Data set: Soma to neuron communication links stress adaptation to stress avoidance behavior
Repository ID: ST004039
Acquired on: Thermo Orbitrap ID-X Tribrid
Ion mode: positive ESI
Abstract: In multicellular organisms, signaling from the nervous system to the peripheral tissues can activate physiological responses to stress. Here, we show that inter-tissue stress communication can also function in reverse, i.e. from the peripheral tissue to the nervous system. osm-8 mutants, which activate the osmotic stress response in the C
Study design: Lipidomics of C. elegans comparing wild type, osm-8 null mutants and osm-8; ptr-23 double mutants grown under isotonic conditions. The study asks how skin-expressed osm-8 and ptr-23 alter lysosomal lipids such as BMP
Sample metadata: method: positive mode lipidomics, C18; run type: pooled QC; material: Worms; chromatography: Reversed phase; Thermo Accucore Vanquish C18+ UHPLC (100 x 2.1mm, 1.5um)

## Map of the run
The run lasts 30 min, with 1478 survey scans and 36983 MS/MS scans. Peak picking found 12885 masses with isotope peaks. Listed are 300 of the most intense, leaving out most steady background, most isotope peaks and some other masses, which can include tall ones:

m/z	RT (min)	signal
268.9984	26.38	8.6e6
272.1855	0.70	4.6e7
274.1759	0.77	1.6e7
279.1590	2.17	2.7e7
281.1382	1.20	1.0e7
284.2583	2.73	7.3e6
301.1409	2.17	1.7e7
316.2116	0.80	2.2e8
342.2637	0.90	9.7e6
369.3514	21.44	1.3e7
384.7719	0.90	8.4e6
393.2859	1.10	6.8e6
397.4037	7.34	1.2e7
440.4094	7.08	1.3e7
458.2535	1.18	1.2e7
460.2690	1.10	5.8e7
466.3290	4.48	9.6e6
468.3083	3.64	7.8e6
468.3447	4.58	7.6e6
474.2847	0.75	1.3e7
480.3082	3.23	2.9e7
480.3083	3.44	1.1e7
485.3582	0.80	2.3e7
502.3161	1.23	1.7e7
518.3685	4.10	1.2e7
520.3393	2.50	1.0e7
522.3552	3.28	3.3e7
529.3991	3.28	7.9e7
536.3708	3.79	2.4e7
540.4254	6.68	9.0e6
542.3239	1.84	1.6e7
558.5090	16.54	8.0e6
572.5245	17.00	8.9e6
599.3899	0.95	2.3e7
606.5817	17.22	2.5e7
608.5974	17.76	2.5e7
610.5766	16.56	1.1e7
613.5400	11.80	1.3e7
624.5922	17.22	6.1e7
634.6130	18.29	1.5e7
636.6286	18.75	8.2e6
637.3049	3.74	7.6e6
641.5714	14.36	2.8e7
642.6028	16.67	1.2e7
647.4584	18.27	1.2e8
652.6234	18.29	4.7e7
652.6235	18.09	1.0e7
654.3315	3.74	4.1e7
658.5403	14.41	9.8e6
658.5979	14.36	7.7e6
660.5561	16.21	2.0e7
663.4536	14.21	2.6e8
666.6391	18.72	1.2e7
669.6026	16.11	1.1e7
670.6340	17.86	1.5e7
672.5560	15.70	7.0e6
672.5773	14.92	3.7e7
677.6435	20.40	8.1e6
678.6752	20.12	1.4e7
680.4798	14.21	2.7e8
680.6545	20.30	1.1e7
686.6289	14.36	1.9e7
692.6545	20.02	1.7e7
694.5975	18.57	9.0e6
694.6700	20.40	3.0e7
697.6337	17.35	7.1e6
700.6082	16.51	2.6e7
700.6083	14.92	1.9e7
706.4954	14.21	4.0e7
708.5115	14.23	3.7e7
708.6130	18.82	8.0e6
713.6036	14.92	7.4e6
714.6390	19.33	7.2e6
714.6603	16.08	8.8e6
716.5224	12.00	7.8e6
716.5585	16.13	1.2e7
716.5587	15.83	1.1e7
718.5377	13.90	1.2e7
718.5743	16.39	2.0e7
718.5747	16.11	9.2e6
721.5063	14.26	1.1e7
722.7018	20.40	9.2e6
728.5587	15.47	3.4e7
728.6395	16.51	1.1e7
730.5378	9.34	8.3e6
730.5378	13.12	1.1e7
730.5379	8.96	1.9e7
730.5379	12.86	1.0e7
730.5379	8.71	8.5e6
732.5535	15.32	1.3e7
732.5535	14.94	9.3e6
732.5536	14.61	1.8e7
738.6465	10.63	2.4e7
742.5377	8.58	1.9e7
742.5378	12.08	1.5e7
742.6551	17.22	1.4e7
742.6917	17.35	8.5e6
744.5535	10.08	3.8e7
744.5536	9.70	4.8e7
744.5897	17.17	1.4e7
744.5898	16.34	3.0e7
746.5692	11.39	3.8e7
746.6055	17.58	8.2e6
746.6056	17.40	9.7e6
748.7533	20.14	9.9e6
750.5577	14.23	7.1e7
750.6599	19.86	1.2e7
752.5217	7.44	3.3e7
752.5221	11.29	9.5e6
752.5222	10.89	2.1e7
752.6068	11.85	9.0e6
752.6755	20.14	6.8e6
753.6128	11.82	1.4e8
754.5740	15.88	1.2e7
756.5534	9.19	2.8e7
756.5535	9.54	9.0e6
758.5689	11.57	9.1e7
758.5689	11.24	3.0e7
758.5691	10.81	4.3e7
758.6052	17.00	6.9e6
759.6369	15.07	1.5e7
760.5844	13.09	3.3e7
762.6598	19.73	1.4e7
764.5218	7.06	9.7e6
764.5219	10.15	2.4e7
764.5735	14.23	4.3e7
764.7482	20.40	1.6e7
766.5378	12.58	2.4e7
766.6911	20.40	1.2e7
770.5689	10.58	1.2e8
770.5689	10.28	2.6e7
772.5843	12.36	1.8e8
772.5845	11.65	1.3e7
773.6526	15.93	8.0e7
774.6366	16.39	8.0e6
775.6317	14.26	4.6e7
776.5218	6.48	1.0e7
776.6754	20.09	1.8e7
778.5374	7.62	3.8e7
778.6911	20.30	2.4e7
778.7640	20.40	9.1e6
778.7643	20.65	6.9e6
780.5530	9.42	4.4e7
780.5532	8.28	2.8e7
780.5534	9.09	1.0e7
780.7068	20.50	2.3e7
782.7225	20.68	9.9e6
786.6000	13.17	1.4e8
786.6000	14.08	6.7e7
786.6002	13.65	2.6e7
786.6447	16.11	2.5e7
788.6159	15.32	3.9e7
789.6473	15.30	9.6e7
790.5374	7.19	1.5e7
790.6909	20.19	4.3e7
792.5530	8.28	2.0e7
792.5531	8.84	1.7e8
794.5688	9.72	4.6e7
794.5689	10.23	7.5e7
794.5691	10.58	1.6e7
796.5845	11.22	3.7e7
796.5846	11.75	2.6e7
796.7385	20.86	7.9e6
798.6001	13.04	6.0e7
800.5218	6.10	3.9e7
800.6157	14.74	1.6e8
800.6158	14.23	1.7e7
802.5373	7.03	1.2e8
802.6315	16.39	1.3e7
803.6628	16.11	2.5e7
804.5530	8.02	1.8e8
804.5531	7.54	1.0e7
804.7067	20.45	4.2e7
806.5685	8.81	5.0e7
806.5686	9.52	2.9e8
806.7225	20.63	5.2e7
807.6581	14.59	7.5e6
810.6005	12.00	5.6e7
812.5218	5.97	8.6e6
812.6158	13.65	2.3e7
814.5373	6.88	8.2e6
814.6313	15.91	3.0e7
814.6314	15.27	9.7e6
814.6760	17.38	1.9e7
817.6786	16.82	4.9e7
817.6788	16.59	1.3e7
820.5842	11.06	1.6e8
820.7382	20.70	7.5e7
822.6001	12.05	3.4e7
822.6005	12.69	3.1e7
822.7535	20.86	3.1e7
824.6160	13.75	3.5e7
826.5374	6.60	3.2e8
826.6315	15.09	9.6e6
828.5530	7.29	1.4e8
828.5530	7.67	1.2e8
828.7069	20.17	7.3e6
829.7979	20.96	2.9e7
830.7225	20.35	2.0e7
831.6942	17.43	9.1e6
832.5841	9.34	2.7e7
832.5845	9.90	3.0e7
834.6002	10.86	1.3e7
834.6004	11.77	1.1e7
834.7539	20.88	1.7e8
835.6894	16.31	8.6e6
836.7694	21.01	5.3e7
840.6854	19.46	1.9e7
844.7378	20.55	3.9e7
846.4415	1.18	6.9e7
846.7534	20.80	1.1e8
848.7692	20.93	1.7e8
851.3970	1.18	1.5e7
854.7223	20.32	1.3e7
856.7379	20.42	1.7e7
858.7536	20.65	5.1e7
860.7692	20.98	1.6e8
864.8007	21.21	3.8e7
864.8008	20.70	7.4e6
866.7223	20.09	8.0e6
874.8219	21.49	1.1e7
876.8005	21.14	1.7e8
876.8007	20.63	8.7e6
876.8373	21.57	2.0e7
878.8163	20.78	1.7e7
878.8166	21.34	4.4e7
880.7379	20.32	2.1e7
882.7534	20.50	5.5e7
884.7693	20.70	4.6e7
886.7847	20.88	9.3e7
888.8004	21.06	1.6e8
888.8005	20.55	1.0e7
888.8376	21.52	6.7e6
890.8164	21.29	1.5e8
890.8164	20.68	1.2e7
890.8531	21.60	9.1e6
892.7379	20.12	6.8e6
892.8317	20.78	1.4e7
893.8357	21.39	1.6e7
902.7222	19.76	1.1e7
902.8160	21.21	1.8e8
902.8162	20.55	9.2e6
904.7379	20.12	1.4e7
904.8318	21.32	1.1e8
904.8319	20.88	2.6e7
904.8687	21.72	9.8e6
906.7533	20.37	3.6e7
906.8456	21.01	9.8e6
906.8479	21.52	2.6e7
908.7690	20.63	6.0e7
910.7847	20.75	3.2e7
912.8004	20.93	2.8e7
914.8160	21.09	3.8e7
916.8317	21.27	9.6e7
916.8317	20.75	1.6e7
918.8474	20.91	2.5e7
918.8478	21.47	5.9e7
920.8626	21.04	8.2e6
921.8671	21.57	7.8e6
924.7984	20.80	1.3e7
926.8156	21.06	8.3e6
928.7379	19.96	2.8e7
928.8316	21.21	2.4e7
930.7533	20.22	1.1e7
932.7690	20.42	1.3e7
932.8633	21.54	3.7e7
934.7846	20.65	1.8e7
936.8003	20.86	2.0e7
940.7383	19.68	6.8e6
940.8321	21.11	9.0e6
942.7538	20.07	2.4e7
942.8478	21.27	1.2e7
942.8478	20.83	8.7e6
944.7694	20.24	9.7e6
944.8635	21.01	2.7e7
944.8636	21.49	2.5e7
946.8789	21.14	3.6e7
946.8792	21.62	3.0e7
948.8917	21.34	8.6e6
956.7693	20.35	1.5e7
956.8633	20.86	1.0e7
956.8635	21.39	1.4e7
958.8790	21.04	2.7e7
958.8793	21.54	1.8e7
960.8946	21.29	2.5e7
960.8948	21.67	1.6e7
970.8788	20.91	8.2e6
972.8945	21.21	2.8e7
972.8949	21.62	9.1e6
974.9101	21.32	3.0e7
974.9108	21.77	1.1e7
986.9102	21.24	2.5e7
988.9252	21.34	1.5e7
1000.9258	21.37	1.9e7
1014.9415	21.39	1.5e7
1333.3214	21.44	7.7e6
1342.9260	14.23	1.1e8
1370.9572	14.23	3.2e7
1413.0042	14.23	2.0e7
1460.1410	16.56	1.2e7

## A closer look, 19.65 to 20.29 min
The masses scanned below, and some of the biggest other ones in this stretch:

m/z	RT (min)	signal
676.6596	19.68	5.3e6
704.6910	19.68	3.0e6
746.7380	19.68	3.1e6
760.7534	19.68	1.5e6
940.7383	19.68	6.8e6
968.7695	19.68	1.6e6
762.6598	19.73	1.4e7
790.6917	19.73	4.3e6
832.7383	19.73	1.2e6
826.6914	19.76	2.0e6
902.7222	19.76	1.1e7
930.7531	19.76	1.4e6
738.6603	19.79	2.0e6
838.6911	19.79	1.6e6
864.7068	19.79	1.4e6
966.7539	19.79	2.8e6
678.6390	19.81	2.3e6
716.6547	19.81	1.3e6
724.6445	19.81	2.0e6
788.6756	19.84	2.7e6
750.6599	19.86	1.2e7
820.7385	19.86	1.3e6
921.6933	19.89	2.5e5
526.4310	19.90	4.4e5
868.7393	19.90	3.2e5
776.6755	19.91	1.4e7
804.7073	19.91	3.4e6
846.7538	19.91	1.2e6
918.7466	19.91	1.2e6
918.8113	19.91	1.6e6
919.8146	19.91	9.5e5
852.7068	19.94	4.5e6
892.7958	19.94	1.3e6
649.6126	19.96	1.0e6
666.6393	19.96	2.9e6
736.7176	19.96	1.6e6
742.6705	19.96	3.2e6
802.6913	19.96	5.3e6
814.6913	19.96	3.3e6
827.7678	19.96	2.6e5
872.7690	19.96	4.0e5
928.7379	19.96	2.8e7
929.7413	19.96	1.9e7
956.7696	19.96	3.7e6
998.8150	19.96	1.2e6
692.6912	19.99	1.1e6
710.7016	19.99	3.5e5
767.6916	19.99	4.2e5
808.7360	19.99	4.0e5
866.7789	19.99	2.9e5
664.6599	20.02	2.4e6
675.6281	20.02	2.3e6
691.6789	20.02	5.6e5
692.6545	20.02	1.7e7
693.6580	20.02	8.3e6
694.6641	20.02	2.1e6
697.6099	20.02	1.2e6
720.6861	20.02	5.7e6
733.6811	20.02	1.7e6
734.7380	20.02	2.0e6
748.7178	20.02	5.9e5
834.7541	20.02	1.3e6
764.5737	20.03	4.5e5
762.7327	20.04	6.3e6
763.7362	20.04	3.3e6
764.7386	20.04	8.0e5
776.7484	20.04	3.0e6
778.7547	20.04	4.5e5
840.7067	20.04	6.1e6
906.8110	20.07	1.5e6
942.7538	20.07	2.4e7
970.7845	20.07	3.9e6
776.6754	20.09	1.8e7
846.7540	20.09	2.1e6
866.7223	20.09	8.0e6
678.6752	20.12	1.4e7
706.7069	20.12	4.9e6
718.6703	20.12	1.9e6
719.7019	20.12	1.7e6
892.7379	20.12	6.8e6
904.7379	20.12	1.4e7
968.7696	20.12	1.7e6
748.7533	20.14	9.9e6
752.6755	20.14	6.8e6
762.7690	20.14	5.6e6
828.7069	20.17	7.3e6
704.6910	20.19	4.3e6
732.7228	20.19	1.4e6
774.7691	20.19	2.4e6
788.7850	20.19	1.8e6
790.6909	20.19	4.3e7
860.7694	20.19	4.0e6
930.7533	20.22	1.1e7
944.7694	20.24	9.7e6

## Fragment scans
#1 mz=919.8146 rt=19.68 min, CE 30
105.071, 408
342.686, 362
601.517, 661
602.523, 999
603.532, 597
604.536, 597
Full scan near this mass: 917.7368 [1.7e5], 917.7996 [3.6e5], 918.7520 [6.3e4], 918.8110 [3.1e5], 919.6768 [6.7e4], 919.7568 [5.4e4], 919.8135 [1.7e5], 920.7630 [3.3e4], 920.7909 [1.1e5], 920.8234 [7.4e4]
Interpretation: Ion formula probably C57H108NO7+. The selected precursor is its M+1 isotope peak.

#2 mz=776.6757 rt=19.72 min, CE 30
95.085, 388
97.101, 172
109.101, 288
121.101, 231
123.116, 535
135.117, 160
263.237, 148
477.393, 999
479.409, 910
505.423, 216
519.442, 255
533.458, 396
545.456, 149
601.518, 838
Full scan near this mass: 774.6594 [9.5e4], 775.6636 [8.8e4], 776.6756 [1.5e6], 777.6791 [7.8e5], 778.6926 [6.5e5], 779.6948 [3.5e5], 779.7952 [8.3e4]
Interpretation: Fragment formulas: 601.518 C39H69O4+, 479.409 C30H55O4+, 477.393 C30H53O4+, 123.116 C9H15+. triacylglycerol; TG 45:3; C48H86O6; [M+NH4]+.

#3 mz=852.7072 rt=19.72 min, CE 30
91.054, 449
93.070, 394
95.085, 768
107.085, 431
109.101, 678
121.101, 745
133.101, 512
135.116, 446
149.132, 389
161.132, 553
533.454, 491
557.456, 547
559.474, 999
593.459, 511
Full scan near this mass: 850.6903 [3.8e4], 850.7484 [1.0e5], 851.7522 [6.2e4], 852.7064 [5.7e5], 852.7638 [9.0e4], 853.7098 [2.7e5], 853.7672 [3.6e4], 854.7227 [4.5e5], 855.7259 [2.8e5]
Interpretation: Fragments: 121.101 C9H13+, 109.101 C8H13+, 95.085 C7H11+. Ion formula C54H94NO6+; adduct and structure open. Confidence 1.00. Class: Glycerolipids.

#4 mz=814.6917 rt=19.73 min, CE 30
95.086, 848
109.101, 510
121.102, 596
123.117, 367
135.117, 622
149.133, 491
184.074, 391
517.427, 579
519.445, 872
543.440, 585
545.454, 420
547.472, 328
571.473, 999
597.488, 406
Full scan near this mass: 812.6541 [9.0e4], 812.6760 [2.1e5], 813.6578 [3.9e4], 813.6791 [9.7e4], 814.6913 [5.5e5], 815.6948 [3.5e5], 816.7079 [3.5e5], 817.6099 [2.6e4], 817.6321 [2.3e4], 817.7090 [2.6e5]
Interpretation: Peaks explained: 543.440 C35H59O4+, 135.117 C10H15+, 121.102 C9H13+, 95.086 C7H11+. [M+NH4]+ of TG 48:5, C51H88O6 (rule-based lipid annotation).

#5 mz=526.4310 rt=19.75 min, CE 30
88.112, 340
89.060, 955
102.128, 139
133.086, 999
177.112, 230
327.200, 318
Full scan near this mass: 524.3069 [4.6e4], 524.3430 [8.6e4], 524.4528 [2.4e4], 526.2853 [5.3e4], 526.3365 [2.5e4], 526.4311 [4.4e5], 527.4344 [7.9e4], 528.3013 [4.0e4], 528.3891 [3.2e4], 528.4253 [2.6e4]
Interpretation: Ion formula C27H60NO8+; adduct and structure open. Confidence 0.94. Class: Organooxygen compounds.

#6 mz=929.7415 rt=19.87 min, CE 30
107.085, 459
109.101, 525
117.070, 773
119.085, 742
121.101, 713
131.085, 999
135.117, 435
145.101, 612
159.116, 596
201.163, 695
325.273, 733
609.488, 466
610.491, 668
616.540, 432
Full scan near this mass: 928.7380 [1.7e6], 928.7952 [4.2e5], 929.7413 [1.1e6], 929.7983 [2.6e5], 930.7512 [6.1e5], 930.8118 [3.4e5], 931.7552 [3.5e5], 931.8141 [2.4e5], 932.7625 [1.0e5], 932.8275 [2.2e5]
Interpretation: Ion formula probably C60H98NO6+.

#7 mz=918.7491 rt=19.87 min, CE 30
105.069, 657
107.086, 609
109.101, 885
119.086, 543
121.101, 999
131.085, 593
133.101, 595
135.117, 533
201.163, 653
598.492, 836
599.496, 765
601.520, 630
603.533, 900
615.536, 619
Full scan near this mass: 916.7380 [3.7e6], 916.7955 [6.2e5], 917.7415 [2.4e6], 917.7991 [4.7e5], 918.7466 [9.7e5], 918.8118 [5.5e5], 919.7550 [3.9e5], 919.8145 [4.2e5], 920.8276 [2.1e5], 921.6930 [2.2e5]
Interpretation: Fragments with one fitting formula: 133.101 C10H13+, 121.101 C9H13+, 109.101 C8H13+, 107.086 C8H11+, 105.069 C8H9+.

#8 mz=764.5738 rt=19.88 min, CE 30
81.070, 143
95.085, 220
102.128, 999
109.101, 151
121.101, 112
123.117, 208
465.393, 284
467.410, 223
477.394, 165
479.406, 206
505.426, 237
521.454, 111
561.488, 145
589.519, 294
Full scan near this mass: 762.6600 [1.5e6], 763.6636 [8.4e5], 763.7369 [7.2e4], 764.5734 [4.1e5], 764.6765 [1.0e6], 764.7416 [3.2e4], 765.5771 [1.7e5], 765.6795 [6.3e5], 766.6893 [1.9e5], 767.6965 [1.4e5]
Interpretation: Fragments with one fitting formula: 123.117 C9H15+, 109.101 C8H13+, 102.128 C6H16N+, 95.085 C7H11+, 81.070 C6H9+. The spectrum may be mixed.

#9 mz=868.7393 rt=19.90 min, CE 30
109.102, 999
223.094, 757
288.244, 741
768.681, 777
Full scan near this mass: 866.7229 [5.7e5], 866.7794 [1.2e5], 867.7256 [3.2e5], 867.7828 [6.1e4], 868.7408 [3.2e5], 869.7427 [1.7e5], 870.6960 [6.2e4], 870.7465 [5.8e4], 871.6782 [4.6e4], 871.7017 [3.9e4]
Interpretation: C55H98NO6+; most likely C55H94O6 as [M+NH4]+. No structure assigned. Confidence 0.85. Class: Glycerolipids. A better scan would help confirm this.

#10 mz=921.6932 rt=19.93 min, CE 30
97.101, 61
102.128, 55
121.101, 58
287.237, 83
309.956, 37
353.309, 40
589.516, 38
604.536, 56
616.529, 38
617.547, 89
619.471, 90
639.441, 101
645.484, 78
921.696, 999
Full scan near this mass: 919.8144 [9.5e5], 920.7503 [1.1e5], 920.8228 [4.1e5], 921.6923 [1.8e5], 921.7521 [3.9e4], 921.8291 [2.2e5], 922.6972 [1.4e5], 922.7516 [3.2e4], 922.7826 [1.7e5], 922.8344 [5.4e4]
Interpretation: Ion formula probably C59H94NaO6+. The spectrum may be mixed.

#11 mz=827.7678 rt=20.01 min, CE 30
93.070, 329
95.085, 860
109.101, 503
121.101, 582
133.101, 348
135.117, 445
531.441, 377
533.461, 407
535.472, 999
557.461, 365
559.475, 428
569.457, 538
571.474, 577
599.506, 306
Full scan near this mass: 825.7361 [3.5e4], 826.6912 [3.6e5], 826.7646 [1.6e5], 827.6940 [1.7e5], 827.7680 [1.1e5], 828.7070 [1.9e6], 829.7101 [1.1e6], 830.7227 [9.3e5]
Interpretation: Fragments with one fitting formula: 135.117 C10H15+, 133.101 C10H13+, 121.101 C9H13+, 109.101 C8H13+, 95.085 C7H11+. The spectrum may be mixed.

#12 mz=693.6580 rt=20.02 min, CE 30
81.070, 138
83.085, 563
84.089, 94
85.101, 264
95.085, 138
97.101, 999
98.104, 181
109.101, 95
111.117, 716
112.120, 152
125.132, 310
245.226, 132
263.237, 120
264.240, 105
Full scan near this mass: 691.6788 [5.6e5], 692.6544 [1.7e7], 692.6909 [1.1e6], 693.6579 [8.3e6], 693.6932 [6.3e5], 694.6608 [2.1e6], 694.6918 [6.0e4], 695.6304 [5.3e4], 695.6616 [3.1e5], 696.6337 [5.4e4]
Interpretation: Ion formula probably C44H86NO4+. The selected precursor is its M+1 isotope peak. Confidence 0.87.

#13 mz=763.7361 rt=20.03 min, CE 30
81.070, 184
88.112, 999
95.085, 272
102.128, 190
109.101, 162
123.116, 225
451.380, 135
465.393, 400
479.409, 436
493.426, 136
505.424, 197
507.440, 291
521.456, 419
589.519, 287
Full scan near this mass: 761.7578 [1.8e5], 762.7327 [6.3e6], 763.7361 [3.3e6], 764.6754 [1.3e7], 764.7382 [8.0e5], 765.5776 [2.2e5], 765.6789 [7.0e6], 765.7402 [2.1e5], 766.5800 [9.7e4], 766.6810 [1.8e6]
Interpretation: Fragments with one fitting formula: 123.116 C9H15+, 102.128 C6H16N+, 95.085 C7H11+, 88.112 C5H14N+, 81.070 C6H9+.

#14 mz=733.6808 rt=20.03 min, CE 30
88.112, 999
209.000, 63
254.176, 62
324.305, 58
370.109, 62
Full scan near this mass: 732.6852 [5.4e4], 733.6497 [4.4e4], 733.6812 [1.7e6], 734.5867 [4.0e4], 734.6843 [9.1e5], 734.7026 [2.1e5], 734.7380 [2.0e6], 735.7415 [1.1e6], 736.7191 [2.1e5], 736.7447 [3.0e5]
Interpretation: Ion formula probably C46H89N2O4+. Another ion of the same compound would help confirm this. Confidence 0.73.

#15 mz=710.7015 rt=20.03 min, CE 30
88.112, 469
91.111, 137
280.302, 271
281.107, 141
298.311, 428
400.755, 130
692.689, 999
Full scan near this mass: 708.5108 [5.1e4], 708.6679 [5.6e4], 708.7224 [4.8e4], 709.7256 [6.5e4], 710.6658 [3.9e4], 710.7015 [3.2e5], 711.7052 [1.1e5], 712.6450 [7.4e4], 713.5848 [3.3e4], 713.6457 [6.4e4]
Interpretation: Neutral losses: H2O to 692.689. Assigned ions: 692.689 C45H90NO3+, 298.311 C19H40NO+, 88.112 C5H14N+. Tentatively the lipid Cer 45:0;O3 (C45H91NO4, [M+H]+). Confidence 0.60.

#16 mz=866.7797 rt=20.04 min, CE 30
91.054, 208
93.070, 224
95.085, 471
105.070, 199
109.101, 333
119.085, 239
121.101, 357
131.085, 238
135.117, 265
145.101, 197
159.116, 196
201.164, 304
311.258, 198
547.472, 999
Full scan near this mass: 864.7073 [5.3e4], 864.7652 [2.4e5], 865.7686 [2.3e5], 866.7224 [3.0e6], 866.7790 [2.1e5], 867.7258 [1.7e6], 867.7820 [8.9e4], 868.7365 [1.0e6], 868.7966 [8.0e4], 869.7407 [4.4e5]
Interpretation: Fragments with one fitting formula: 135.117 C10H15+, 121.101 C9H13+, 119.085 C9H11+, 109.101 C8H13+, 95.085 C7H11+. The spectrum may be mixed.

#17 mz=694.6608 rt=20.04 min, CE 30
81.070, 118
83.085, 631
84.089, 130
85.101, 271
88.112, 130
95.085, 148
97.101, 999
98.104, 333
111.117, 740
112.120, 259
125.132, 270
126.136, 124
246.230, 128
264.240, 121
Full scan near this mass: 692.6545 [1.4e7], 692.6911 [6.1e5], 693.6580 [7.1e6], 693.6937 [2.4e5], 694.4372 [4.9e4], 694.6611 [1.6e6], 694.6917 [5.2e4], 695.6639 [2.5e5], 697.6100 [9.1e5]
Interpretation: Ion formula probably C44H86NO4+. The selected precursor is its M+2 isotope peak. Confidence 0.68.

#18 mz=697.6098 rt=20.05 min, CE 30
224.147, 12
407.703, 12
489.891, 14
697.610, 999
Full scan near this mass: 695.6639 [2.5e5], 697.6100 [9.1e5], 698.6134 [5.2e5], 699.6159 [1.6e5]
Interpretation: Ion formula probably C44H82NaO4+. Another ion of the same compound would help confirm this.

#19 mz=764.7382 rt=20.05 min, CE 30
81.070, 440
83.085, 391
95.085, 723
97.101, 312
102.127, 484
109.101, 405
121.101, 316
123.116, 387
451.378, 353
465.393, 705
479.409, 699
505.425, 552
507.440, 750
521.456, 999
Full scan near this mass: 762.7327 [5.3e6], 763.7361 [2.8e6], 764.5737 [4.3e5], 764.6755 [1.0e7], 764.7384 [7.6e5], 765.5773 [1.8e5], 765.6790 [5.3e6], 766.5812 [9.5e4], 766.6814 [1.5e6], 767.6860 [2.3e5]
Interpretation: Fragments with one fitting formula: 109.101 C8H13+, 102.127 C6H16N+, 95.085 C7H11+, 83.085 C6H11+, 81.070 C6H9+. The spectrum may be mixed.

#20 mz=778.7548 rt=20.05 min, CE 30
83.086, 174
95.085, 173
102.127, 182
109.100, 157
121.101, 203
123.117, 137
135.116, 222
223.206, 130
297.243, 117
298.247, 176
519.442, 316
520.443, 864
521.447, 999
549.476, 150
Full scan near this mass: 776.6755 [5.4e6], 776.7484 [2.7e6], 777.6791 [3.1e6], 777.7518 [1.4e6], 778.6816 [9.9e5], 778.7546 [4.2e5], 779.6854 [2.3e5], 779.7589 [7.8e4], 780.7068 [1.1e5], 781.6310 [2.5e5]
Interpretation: Fragments with one fitting formula: 135.116 C10H15+, 121.101 C9H13+, 102.127 C6H16N+, 95.085 C7H11+, 83.086 C6H11+. The spectrum may be mixed.

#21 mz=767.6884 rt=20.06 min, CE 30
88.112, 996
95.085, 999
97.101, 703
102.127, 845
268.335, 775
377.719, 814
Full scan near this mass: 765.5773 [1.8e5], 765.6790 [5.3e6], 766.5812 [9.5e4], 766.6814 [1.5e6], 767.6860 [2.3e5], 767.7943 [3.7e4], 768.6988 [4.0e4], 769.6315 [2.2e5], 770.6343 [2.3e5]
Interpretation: Ion formula C46H91N2O6+; adduct and structure open. Another ion of the same compound would help confirm this. Confidence 0.90.

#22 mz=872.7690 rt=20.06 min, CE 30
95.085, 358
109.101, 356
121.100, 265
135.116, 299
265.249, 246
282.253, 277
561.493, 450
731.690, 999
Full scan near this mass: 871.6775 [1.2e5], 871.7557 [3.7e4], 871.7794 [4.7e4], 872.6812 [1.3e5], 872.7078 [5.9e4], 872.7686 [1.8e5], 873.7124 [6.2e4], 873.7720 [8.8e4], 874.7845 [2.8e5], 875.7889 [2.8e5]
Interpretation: Ion formula probably C55H102NO6+. Confidence 0.65. The spectrum may be mixed.

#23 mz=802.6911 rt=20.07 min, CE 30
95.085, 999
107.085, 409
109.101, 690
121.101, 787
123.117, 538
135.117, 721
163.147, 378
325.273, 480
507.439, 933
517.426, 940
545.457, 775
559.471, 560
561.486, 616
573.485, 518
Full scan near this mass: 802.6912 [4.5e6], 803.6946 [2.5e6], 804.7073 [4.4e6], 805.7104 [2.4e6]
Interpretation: Fragment formulas: 507.439 C32H59O4+, 121.101 C9H13+, 95.085 C7H11+. Ion formula C50H92NO6+; adduct and structure open. Confidence 0.99. Class: Glycerolipids.

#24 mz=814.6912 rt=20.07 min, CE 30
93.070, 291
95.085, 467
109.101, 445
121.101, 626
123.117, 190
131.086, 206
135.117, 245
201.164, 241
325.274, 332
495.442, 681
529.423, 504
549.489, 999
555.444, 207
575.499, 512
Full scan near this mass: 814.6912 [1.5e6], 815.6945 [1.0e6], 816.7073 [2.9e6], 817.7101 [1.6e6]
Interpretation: Ion formula C51H92NO6+; adduct and structure open. Confidence 0.97. Class: Glycerolipids.

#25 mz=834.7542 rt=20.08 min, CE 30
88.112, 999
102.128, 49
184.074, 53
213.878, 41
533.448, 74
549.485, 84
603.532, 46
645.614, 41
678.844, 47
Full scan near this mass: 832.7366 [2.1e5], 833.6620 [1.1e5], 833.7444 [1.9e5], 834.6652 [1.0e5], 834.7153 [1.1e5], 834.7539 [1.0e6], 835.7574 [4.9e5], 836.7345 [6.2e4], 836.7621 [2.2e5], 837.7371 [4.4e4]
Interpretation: Ion formula C52H100NO6+; adduct and structure open. Confidence 0.99. Class: Glycerolipids.

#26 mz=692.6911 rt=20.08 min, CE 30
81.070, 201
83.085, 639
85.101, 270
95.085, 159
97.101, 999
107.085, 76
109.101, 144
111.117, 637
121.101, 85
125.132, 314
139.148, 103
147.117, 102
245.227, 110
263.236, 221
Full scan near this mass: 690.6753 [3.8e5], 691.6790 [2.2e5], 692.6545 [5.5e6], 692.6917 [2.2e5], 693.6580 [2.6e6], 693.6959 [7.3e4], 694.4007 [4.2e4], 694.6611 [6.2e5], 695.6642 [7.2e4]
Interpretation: Fragment formulas: 125.132 C9H17+, 111.117 C8H15+, 97.101 C7H13+, 83.085 C6H11+. C45H90NO3+; most likely C45H86O3 as [M+NH4]+. No structure assigned. Confidence 0.87. The spectrum may be mixed.

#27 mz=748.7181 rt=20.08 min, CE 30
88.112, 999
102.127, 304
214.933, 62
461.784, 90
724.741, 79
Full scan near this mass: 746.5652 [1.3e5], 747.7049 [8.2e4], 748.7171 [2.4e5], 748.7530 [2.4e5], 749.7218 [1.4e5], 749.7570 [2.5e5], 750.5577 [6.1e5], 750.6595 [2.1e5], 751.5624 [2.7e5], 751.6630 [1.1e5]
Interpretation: Fragments with one fitting formula: 102.127 C6H16N+, 88.112 C5H14N+. Formula candidates: C48H94NO4+ 0.58.

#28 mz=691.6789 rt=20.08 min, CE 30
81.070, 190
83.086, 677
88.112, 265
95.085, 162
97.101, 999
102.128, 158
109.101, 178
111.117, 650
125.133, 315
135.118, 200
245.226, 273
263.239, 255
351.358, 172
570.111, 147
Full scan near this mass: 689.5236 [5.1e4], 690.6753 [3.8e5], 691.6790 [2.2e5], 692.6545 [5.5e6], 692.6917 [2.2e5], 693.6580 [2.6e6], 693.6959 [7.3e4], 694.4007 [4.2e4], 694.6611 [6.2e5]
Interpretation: Fragments with one fitting formula: 111.117 C8H15+, 97.101 C7H13+, 88.112 C5H14N+, 83.086 C6H11+, 81.070 C6H9+.

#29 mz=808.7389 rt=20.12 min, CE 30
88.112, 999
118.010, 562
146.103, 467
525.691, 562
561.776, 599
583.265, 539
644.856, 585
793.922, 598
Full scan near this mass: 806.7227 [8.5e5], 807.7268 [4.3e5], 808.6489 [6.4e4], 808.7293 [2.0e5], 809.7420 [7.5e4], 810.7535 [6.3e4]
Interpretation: Ion formula probably C50H98NO6+.

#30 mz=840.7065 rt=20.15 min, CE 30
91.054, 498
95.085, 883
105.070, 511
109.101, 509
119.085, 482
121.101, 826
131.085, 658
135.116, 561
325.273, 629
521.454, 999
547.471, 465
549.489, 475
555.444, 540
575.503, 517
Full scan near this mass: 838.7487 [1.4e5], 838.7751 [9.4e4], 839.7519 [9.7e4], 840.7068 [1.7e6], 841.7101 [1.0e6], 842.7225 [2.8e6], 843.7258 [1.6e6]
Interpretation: Fragments: 521.454 C33H61O4+, 95.085 C7H11+. Ion formula C53H94NO6+; adduct and structure open. Confidence 1.00. Class: Glycerolipids.

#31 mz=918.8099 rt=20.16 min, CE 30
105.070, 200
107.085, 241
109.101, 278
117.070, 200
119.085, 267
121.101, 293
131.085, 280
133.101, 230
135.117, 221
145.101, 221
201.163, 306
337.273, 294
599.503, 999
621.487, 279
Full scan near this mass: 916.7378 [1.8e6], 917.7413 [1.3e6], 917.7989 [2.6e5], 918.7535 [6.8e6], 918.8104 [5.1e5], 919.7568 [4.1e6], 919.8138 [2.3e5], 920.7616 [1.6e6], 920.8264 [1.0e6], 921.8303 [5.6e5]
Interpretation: Fragments with one fitting formula: 131.085 C10H11+, 121.101 C9H13+, 119.085 C9H11+, 109.101 C8H13+, 107.085 C8H11+. The spectrum may be mixed.

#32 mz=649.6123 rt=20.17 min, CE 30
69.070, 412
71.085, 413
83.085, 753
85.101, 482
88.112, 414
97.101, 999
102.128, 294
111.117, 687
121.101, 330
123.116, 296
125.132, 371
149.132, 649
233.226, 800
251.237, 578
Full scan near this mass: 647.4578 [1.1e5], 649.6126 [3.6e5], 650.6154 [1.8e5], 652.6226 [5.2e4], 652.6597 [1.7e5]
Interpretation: Fragment formulas: 233.226 C17H29+, 97.101 C7H13+. Ion formula probably C42H81O4+. Confidence 0.57.

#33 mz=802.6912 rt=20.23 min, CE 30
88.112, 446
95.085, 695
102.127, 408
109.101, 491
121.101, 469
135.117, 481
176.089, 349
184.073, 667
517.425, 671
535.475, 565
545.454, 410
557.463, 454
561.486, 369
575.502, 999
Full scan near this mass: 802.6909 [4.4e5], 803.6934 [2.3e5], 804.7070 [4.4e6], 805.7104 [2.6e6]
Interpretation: Assigned product ions: 575.502 C37H67O4+, 517.425 C33H57O4+, 95.085 C7H11+. Precursor ion composition C50H92NO6+; no structure assigned.

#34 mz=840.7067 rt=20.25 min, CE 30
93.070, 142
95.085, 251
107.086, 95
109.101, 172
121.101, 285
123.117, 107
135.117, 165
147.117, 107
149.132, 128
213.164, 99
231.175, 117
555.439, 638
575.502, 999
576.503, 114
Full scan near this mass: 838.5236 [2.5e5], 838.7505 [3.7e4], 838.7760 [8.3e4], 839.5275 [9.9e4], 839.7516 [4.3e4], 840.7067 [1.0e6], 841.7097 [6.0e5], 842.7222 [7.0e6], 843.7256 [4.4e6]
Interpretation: Fragment formulas: 575.502 C37H67O4+, 555.439 C36H59O4+, 121.101 C9H13+, 95.085 C7H11+. Ion formula probably C53H94NO6+.

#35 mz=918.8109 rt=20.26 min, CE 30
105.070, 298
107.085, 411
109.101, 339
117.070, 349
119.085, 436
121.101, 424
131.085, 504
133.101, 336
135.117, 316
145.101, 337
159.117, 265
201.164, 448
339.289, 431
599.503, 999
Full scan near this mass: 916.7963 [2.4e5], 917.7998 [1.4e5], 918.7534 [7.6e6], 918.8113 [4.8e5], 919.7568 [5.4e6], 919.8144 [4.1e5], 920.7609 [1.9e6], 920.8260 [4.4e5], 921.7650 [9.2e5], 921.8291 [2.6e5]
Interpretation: Fragments with one fitting formula: 131.085 C10H11+, 121.101 C9H13+, 119.085 C9H11+, 117.070 C9H9+, 107.085 C8H11+. The spectrum may be mixed.

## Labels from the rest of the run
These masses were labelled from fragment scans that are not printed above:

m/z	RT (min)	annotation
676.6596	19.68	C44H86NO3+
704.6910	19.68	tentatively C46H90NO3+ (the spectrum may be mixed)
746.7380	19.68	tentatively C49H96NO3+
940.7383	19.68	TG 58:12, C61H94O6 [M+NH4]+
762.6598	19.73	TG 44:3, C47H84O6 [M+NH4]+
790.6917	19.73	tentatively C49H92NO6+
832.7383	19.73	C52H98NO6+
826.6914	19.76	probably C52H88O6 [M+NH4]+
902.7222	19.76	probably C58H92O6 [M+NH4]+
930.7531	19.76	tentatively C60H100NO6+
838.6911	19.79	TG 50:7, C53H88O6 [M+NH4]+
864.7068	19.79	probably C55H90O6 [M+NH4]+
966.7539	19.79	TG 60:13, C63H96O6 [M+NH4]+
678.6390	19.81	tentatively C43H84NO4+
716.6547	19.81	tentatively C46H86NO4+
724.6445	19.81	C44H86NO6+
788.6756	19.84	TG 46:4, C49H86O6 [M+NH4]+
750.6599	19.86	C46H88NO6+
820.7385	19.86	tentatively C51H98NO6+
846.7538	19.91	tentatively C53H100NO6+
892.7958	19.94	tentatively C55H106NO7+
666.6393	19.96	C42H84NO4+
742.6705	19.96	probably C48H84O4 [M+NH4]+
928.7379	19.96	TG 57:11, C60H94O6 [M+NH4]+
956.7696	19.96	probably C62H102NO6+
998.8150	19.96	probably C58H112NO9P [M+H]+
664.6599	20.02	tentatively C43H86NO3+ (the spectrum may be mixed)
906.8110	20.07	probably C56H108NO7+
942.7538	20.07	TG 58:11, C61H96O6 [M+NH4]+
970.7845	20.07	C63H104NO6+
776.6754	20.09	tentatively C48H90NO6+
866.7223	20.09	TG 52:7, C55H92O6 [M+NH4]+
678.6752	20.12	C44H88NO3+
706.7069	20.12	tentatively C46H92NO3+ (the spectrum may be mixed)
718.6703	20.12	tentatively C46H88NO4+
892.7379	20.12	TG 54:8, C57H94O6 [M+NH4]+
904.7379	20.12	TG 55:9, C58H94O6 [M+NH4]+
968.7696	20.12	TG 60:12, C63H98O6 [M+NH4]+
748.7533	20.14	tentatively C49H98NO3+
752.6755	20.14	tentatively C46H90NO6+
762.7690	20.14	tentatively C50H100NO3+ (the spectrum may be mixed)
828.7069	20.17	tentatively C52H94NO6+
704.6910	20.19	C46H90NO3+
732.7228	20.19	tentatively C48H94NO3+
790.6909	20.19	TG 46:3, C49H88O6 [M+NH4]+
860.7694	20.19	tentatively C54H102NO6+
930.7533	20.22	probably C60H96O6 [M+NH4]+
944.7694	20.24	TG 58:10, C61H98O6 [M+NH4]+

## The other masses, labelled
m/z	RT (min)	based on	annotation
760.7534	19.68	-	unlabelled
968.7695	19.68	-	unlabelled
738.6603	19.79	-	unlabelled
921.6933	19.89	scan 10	tentatively C59H94NaO6+ (the spectrum may be mixed)
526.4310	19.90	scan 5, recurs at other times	C27H60NO8+ (perhaps background, or a peak's tail)
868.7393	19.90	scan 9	probably C55H94O6 [M+NH4]+
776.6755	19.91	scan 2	TG 45:3, C48H86O6 [M+NH4]+
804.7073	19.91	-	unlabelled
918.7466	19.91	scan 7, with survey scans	probably an isotope peak of 916.7380
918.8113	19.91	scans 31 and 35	unlabelled
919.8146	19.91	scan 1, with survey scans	probably an isotope peak of 918.8113
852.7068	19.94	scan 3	C54H94NO6+
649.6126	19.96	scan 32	tentatively C42H81O4+
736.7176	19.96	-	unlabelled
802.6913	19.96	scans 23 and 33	C50H92NO6+
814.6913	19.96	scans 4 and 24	TG 48:5, C51H88O6 [M+NH4]+
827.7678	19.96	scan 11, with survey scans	probably an isotope peak of 826.7643
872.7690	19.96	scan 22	tentatively C55H102NO6+ (the spectrum may be mixed)
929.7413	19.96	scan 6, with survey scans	probably an isotope peak of 928.7379
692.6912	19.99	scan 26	probably C45H86O3 [M+NH4]+ (the spectrum may be mixed)
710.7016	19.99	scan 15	tentatively Cer 45:0;O3, C45H91NO4 [M+H]+
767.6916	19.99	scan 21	probably C46H91N2O6+
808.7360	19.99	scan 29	tentatively C50H98NO6+
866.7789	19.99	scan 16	unlabelled
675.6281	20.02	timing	probably [M+H]+ of the molecule that gives 697.6099 (tentatively C44H82O4)
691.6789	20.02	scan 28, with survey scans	probably an isotope peak of 690.6754
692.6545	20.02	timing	probably [M+NH4]+ of the molecule that gives 697.6099 (tentatively C44H82O4)
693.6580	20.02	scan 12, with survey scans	probably an isotope peak of 692.6545
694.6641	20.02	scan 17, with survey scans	probably an isotope peak of 692.6545
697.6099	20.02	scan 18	tentatively C44H82NaO4+, which with 675.6281 and 692.6545 fits [M+Na]+ of C44H82O4
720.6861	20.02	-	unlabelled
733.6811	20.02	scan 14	tentatively C46H89N2O4+
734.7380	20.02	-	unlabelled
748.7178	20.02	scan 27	unlabelled
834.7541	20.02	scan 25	C52H100NO6+
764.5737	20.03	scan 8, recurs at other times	unlabelled (perhaps background, or a peak's tail)
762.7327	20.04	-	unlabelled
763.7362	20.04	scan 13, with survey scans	probably an isotope peak of 762.7327
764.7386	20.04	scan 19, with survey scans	probably an isotope peak of 762.7327
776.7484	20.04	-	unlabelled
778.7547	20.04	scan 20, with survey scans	probably an isotope peak of 776.7484
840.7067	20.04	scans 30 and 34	C53H94NO6+
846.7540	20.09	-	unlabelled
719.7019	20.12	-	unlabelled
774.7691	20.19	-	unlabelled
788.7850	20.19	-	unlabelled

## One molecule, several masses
- At 20.02 min, 3 masses probably come from one molecule, C44H82O4: 697.6099 [M+Na]+, 675.6281 [M+H]+ and 692.6545 [M+NH4]+.